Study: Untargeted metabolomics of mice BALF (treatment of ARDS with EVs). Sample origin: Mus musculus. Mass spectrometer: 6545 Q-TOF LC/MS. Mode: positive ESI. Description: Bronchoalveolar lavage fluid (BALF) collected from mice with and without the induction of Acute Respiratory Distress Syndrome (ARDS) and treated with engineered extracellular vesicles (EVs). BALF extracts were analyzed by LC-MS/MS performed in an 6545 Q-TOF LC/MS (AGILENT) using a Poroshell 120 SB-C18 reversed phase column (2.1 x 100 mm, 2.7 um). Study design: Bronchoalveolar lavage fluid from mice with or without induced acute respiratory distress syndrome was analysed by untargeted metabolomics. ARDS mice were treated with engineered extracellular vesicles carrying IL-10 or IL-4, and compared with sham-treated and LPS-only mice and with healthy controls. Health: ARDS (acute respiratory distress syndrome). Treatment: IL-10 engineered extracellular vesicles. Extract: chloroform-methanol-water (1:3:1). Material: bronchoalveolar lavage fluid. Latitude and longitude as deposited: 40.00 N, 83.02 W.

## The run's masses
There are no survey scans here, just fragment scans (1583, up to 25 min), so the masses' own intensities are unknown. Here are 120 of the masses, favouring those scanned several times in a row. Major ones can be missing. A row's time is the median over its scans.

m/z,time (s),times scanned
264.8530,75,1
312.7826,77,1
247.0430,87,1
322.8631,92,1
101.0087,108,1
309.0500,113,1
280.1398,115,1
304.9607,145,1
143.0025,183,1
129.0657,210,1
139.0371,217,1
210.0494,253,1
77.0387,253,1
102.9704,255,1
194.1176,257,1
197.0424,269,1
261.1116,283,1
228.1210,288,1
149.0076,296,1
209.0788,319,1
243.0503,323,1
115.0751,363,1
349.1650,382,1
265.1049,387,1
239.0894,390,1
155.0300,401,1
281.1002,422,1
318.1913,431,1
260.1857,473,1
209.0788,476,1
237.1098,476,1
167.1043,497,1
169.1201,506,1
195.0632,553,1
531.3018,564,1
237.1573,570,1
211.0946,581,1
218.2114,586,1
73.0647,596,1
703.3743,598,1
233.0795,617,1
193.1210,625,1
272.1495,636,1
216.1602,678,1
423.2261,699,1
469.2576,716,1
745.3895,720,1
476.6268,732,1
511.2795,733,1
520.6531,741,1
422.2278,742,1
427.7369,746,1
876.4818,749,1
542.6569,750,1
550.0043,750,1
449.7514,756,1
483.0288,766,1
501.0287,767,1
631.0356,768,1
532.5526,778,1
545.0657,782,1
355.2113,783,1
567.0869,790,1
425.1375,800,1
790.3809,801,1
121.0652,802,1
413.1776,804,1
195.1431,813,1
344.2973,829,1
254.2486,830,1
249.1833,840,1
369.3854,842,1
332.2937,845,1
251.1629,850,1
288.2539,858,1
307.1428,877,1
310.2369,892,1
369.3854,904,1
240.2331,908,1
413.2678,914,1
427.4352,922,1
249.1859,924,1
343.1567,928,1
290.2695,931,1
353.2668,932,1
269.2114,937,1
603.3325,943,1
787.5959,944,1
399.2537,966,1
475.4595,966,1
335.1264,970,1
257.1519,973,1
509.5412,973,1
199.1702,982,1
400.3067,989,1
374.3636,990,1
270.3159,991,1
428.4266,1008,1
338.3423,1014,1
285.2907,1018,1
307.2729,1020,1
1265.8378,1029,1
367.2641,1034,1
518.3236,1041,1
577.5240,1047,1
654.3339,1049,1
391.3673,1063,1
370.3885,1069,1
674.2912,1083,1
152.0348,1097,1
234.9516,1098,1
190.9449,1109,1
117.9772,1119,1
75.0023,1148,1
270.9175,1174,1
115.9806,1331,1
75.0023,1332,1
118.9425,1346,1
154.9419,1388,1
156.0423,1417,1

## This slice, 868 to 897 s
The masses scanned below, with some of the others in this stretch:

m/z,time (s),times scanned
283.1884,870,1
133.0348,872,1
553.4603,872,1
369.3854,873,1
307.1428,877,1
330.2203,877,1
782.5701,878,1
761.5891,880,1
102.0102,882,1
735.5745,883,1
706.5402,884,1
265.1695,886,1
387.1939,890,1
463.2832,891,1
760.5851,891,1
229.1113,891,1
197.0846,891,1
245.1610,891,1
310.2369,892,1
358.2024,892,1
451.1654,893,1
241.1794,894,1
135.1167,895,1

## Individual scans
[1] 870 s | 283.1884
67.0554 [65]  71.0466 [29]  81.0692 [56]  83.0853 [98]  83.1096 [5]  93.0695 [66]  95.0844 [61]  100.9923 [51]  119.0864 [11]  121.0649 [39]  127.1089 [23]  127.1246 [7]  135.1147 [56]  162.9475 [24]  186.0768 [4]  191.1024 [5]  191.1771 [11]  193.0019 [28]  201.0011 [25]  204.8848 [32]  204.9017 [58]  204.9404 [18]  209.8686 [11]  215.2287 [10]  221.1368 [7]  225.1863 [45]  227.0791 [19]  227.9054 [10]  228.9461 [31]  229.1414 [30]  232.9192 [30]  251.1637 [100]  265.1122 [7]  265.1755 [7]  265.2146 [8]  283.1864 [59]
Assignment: Ranked ion formulas (unconfirmed): C14H28NaO4+ 0.08.

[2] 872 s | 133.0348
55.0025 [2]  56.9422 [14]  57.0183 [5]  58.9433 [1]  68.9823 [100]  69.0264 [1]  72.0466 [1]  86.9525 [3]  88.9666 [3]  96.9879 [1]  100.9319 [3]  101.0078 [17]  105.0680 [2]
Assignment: Probably not a sample metabolite as such: magnesium adduct ion, MgC3H9O4+.

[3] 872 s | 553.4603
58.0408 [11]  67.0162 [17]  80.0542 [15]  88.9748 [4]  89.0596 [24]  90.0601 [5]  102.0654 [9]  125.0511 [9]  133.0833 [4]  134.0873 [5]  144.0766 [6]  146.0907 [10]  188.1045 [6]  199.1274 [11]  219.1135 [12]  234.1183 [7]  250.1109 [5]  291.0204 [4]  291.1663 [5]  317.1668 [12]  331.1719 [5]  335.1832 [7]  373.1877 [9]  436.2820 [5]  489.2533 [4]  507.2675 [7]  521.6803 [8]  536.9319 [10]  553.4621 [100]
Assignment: Best ion formula, uncertain: C35H62NaO3+. Another ion of the same compound would help confirm this.

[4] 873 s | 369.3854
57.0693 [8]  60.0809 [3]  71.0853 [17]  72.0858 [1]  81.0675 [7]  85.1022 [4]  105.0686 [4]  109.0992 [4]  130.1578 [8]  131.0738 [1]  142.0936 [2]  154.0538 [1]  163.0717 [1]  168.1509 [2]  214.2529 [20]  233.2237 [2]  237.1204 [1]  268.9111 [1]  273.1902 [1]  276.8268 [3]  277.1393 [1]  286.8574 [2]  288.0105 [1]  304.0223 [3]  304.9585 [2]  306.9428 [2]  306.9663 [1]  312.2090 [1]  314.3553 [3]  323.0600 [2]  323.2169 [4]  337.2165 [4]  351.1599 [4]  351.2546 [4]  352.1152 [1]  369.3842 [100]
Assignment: C23H49N2O+; most likely C23H48N2O as [M+H]+. No structure assigned.

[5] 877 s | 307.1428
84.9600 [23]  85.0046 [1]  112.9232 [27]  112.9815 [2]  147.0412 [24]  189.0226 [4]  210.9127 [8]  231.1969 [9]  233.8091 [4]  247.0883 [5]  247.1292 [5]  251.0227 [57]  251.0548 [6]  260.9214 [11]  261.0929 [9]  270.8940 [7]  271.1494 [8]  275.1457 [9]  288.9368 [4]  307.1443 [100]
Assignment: Ion formula C17H20N2NaO2+; adduct and structure open. Another ion of the same compound would help confirm this.

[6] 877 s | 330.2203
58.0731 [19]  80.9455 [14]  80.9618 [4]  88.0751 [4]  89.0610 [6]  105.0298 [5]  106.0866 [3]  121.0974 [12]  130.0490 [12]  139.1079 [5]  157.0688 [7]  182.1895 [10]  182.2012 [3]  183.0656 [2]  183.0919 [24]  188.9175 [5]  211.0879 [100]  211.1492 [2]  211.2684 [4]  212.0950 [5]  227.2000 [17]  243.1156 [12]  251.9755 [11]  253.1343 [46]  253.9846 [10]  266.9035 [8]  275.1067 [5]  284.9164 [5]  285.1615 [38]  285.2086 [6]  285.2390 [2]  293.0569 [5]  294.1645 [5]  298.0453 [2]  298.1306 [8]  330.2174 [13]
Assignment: Losses from the precursor: C2H7N to 285.1615.

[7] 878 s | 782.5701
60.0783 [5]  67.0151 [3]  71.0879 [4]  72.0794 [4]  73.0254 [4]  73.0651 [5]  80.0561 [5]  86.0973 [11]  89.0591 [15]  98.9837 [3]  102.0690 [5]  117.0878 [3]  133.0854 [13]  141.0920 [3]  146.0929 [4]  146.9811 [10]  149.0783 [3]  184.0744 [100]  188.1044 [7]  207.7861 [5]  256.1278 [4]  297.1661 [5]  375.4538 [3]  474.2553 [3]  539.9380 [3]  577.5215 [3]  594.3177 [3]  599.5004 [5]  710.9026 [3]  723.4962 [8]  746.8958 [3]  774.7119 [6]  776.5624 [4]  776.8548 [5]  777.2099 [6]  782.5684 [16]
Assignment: Probably PC 36:4, C44H80NO8P, as [M+H]+.
Annotated peaks: m/z 782.5684 C44H81NO8P+ precursor | m/z 723.4962 C41H72O8P+ (C3H9N lost) | m/z 297.1661 C23H21+ | m/z 184.0744 C5H15NO4P+ | m/z 86.0973 C5H12N+ | m/z 73.0651 C4H9O+

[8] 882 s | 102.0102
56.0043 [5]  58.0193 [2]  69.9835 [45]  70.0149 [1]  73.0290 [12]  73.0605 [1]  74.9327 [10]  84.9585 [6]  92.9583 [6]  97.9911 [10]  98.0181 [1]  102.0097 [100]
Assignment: Losses from the precursor: CH4O to 69.9835, CH2O2 to 56.0043.

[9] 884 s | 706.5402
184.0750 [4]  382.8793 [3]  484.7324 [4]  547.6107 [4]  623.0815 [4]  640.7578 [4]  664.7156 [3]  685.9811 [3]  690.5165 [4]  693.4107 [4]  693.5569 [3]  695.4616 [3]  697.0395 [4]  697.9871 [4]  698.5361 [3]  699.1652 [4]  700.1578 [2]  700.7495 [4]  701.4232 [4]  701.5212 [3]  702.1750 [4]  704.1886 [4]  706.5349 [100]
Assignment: Lipid: PC 30:0 (C38H76NO8P, [M+H]+).

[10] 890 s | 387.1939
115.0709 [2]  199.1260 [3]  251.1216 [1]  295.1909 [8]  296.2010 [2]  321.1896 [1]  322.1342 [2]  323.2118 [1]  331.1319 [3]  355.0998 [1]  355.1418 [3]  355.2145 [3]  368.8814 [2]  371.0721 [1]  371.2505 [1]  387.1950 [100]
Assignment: Best ion formula, uncertain: C21H27N2O5+. A better scan would help confirm this.

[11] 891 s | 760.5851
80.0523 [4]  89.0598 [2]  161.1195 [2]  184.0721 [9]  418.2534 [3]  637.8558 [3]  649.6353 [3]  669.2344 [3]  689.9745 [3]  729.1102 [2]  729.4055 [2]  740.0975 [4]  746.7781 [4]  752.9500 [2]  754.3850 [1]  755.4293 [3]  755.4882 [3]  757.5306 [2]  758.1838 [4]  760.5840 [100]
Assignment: phosphatidylcholine; PC 34:1; C42H82NO8P; [M+H]+.

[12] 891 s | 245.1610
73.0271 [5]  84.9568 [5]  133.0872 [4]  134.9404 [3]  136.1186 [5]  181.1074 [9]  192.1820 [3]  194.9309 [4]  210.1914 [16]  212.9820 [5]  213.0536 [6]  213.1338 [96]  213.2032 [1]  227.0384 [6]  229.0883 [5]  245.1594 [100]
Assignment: Losses from the precursor: CH4O to 213.1338. Ranked ion formulas (unconfirmed): C10H21N4O3+ 0.11.

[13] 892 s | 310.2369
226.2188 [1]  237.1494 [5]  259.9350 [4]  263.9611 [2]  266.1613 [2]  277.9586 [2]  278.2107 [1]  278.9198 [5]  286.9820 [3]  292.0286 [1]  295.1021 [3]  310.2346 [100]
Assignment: Ion formula C16H33NNaO3+; adduct and structure open. Another ion of the same compound would help confirm this.

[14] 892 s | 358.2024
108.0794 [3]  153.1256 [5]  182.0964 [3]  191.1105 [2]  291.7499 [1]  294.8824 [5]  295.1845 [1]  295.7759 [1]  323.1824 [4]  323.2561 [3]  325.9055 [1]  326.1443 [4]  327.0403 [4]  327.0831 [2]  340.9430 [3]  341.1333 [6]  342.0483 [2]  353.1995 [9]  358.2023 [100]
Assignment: Ion formula C21H28NO4+; adduct and structure open. A better scan would help confirm this.

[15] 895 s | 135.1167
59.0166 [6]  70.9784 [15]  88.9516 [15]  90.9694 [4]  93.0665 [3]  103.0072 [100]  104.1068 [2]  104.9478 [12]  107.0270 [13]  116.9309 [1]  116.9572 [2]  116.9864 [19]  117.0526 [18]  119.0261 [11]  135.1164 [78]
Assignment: Best ion formula, uncertain: C10H15+. Some main peaks are unassigned, so the spectrum may be mixed.

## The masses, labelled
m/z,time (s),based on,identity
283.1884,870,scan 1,unknown
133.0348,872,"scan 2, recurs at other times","probably a magnesium adduct ion (perhaps background, or a peak's tail)"
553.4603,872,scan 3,tentatively C35H62NaO3+
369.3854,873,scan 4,probably C23H48N2O [M+H]+
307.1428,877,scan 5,probably C17H20N2NaO2+
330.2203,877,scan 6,unknown
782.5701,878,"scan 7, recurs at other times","likely PC 36:4, C44H80NO8P [M+H]+ (perhaps background, or a peak's tail)"
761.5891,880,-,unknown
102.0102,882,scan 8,unknown
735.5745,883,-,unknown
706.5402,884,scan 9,"PC 30:0, C38H76NO8P [M+H]+"
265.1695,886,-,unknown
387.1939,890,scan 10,tentatively C21H27N2O5+
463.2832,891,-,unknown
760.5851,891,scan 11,"PC 34:1, C42H82NO8P [M+H]+"
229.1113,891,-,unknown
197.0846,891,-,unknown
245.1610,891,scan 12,unknown
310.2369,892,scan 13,probably C16H33NNaO3+
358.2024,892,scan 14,probably C21H28NO4+
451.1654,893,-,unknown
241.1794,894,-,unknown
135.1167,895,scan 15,tentatively C10H15+ (the spectrum may be mixed)